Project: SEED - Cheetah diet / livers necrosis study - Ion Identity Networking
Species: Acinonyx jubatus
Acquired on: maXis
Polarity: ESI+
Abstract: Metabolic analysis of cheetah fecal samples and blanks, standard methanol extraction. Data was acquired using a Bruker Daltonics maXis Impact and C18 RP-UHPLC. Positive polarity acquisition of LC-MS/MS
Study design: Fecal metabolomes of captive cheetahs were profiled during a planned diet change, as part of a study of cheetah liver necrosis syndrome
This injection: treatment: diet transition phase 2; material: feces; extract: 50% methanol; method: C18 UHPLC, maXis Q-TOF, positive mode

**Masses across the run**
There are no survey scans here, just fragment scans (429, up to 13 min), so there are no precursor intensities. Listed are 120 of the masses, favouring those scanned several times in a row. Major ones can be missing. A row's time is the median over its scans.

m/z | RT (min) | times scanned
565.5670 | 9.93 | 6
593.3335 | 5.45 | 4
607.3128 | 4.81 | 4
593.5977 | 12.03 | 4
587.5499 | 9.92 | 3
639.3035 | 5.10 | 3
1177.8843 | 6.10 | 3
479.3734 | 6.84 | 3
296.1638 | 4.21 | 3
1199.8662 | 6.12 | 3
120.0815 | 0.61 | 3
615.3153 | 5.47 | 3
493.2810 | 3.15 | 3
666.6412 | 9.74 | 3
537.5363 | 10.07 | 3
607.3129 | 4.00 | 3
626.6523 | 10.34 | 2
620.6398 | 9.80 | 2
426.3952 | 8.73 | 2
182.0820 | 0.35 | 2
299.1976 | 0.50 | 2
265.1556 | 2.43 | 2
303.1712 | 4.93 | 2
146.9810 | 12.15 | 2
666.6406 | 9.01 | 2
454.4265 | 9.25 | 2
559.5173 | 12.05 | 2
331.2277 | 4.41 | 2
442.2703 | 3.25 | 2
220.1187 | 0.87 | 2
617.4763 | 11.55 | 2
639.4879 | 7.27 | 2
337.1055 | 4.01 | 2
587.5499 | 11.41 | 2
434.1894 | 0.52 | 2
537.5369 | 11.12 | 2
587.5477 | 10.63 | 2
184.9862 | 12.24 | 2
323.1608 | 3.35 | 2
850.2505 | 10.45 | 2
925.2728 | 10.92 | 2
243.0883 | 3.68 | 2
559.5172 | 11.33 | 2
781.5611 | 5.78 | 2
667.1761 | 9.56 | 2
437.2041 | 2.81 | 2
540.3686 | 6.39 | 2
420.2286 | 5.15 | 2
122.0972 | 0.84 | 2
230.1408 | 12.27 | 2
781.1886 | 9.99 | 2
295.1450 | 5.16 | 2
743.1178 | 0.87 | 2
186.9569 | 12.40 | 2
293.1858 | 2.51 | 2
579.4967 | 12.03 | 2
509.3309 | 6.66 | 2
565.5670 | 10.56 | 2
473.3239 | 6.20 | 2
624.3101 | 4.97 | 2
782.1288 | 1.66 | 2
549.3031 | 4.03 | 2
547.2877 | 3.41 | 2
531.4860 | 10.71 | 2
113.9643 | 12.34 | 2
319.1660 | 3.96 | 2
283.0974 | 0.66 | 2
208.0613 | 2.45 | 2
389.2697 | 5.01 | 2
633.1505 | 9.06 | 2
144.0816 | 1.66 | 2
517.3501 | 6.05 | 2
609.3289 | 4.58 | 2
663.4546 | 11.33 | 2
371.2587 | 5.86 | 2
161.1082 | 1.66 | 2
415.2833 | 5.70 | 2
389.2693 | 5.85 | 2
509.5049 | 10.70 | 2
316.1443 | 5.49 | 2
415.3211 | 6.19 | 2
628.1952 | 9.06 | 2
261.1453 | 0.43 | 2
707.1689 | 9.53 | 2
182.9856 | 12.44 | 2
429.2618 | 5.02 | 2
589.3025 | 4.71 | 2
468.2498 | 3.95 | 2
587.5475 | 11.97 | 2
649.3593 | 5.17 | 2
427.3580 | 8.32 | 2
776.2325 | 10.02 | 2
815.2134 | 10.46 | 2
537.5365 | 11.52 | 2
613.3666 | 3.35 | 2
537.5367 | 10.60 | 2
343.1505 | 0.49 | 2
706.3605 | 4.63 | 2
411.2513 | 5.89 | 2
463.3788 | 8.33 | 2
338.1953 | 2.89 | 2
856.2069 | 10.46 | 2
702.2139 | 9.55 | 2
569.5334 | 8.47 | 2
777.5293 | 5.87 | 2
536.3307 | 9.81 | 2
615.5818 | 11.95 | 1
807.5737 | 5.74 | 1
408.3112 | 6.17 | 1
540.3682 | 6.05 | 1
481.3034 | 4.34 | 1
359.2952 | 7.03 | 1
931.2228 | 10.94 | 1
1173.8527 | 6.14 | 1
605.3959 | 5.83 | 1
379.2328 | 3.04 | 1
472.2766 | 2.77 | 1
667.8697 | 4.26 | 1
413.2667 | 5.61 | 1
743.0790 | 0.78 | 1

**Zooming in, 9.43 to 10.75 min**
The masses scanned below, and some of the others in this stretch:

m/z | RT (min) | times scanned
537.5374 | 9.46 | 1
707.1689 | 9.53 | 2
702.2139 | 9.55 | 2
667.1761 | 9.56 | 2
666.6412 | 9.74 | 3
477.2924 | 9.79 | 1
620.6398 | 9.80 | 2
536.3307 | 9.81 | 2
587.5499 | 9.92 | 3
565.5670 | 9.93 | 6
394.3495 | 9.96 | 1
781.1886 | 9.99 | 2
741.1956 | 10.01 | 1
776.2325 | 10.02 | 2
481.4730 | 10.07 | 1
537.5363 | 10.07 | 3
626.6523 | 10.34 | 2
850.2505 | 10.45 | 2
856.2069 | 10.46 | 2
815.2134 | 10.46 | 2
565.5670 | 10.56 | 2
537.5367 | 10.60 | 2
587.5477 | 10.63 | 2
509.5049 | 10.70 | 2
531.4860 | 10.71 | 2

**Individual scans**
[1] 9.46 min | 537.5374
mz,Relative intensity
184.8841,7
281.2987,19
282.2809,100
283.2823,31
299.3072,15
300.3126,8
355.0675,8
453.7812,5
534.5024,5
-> Tentatively N-[2-(hexadecanoylamino)ethyl]hexadecanamide, CCCCCCCCCCCCCCCC(=O)NCCNC(=O)CCCCCCCCCCCCCCC or a related isomer (C34H68N2O2, [M+H]+). This scan alone may not settle the call. Confidence 0.70.
Peak assignments: 299.3072 = C18H39N2O+; 282.2809 = C18H36NO+; 281.2987 = C18H37N2+

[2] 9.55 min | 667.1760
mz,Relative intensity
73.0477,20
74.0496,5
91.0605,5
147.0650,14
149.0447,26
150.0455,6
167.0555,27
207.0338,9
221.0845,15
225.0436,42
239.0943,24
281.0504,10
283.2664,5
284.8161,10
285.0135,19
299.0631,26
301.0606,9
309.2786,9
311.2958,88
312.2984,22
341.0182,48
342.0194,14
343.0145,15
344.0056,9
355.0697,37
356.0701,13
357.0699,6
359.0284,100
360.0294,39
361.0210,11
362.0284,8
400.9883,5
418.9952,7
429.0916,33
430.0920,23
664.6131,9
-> Likely siloxane background ion. Confidence 0.95.

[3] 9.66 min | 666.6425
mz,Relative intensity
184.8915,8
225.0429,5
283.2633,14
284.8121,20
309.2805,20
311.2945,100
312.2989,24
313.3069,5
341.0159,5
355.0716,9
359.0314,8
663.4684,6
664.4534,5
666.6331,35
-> Likely siloxane background ion. This scan alone may not settle the call. Confidence 0.93.

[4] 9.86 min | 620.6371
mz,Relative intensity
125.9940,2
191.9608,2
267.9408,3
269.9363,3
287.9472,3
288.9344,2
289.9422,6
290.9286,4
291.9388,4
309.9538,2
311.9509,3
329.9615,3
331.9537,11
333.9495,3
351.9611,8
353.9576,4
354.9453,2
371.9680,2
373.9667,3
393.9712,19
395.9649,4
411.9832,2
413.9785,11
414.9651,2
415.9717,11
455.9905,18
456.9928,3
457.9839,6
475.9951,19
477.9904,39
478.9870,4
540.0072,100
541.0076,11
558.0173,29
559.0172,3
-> Likely inorganic or metal-containing ion. Confidence 0.80.

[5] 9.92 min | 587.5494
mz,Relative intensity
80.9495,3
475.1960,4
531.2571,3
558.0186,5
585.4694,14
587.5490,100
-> The ion is C36H72N2NaO2+. Another ion of the same compound would help confirm this.

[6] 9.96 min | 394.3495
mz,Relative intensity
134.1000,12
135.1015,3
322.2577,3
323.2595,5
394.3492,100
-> The ion is C28H44N+. This scan alone may not settle the call.

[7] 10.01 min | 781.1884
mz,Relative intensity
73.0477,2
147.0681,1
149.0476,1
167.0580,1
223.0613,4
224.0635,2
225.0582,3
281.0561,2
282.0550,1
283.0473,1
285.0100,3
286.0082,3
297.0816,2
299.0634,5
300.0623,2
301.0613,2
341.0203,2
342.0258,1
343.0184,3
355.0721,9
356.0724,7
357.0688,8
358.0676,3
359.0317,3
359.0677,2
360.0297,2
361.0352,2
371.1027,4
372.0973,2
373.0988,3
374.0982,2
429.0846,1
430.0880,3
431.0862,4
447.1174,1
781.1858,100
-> Likely siloxane background ion. This scan alone may not settle the call. Confidence 0.93.

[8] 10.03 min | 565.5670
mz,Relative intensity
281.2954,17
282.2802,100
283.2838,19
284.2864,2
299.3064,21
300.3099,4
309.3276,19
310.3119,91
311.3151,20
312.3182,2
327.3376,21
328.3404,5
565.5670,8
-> [M+H]+ of C36H72N2O2; probably N-[2-(hexadecanoylamino)ethyl]octadecanamide, CCCCCCCCCCCCCCCCCC(=O)NCCNC(=O)CCCCCCCCCCCCCCC or a near isomer. Confidence 0.73. Likely class: Fatty Acyls.
Peak assignments: 565.5670 = C36H73N2O2+ (precursor); 327.3376 = C20H43N2O+; 310.3119 = C20H40NO+; 309.3276 = C20H41N2+; 299.3064 = C18H39N2O+; 282.2802 = C18H36NO+; 281.2954 = C18H37N2+

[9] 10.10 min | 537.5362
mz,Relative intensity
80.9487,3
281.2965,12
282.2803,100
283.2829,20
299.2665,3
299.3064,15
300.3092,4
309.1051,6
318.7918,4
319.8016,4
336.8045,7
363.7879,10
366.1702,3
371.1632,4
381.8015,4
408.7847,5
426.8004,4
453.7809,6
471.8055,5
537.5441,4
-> Tentatively N-[2-(hexadecanoylamino)ethyl]hexadecanamide, CCCCCCCCCCCCCCCC(=O)NCCNC(=O)CCCCCCCCCCCCCCC or a related isomer (C34H68N2O2, [M+H]+). Confidence 0.65. Likely class: Fatty Acyls.
Peak assignments: 537.5441 = C34H69N2O2+ (precursor); 299.3064 = C18H39N2O+; 282.2803 = C18H36NO+; 281.2965 = C18H37N2+

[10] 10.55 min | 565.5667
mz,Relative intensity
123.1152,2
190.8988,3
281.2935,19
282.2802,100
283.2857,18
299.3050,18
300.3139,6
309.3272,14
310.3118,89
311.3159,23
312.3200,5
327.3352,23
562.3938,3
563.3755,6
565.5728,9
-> Best ion formula, uncertain: C36H73N2O2+. This spectrum alone may not be enough to confirm it. Confidence 0.83.
Possible structures for C36H72N2O2 [M+H]+ (probability): N-[2-(hexadecanoylamino)ethyl]octadecanamide, CCCCCCCCCCCCCCCCCC(=O)NCCNC(=O)CCCCCCCCCCCCCCC: 0.11; CCCCCCCCCCCCCCCC(=O)NCCN(CC)C(=O)CCCCCCCCCCCCCCC (in silico): 0.05; not listed: 0.84
Peak assignments: 565.5728 = C36H73N2O2+ (precursor); 310.3118 = C20H40NO+; 309.3272 = C20H41N2+; 282.2802 = C18H36NO+

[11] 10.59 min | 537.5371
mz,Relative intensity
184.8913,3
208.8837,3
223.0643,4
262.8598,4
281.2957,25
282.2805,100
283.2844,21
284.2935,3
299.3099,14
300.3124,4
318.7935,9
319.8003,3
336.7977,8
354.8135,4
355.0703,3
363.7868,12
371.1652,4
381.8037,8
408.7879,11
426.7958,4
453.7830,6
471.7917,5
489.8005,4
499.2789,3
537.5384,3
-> Tentatively N-[2-(hexadecanoylamino)ethyl]hexadecanamide, CCCCCCCCCCCCCCCC(=O)NCCNC(=O)CCCCCCCCCCCCCCC or a related isomer (C34H68N2O2, [M+H]+). Confidence 0.68. Likely class: Fatty Acyls. This scan alone may not settle the call.
Peak assignments: 537.5384 = C34H69N2O2+ (precursor); 282.2805 = C18H36NO+; 281.2957 = C18H37N2+

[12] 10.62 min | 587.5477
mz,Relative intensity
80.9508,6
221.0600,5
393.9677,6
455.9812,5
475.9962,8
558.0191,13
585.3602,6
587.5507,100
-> The ion is C36H72N2NaO2+. Another ion of the same compound would help confirm this.

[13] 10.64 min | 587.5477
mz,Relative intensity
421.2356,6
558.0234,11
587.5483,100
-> The ion is C36H72N2NaO2+. Another ion of the same compound would help confirm this.

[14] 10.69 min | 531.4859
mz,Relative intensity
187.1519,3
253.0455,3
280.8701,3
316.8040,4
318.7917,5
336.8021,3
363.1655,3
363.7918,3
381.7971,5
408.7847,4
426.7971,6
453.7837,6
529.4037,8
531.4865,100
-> The ion is C32H64N2NaO2+. Another ion of the same compound would help confirm this.

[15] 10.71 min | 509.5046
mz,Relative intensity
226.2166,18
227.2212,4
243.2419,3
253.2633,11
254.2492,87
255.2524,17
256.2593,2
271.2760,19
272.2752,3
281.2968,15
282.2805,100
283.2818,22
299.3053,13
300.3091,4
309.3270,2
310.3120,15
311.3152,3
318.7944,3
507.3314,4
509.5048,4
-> Tentatively N-[2-(tetradecanoylamino)ethyl]hexadecanamide, CCCCCCCCCCCCCCCC(=O)NCCNC(=O)CCCCCCCCCCCCC or a related isomer (C32H64N2O2, [M+H]+). Confidence 0.50. Likely class: Fatty Acyls.
Peak assignments: 509.5048 = C32H65N2O2+ (precursor); 310.3120 = C20H40NO+; 299.3053 = C18H39N2O+; 282.2805 = C18H36NO+; 281.2968 = C18H37N2+; 271.2760 = C16H35N2O+; 254.2492 = C16H32NO+; 226.2166 = C14H28NO+

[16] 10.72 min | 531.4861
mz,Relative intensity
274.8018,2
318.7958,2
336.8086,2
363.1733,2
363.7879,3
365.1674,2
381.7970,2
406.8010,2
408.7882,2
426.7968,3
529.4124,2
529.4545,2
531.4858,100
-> Appears at about the same time as scan 15, and together they fit one molecule, C32H64N2O2, as [M+H]+ there and [M+Na]+ here. The ion is then C32H64N2NaO2+.

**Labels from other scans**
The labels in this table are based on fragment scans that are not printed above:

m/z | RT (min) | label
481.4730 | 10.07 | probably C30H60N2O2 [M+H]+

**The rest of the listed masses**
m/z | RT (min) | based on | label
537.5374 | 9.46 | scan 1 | tentatively N-[2-(hexadecanoylamino)ethyl]hexadecanamide or an isomer, C34H68N2O2 [M+H]+, usually a lab contaminant
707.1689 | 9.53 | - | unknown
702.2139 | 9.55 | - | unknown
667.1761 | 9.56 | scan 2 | probably a siloxane background ion
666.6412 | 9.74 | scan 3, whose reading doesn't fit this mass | unknown
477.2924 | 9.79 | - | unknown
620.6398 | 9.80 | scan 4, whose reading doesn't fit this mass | unknown
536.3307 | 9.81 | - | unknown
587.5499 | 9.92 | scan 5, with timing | probably [M+Na]+ of the molecule that gives 565.5670 (likely N-[2-(hexadecanoylamino)ethyl]octadecanamide or an isomer), usually a lab contaminant
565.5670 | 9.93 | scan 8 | likely N-[2-(hexadecanoylamino)ethyl]octadecanamide or an isomer, C36H72N2O2 [M+H]+, usually a lab contaminant
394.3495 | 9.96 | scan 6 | probably C28H44N+
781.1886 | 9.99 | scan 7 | probably a siloxane background ion
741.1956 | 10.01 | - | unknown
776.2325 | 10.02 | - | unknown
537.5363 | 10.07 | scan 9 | tentatively N-[2-(hexadecanoylamino)ethyl]hexadecanamide or an isomer, C34H68N2O2 [M+H]+, usually a lab contaminant
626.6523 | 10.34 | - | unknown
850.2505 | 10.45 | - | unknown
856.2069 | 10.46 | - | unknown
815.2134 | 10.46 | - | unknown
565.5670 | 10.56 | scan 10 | tentatively C36H73N2O2+
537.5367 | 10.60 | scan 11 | tentatively N-[2-(hexadecanoylamino)ethyl]hexadecanamide or an isomer, C34H68N2O2 [M+H]+, usually a lab contaminant
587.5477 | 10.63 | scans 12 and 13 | probably C36H72N2NaO2+
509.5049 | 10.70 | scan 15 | tentatively N-[2-(tetradecanoylamino)ethyl]hexadecanamide or an isomer, C32H64N2O2 [M+H]+, usually a lab contaminant
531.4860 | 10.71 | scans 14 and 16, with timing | probably [M+Na]+ of the molecule that gives 509.5049 (C32H64N2O2), usually a lab contaminant

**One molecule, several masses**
- At 9.93 min, 2 masses probably come from one molecule, likely N-[2-(hexadecanoylamino)ethyl]octadecanamide or an isomer (C36H72N2O2), usually a lab contaminant: 565.5670 [M+H]+ and 587.5499 [M+Na]+.
- At 10.70 min, 2 masses probably come from one molecule, tentatively N-[2-(tetradecanoylamino)ethyl]hexadecanamide or an isomer (C32H64N2O2), usually a lab contaminant: 509.5049 [M+H]+ and 531.4860 [M+Na]+.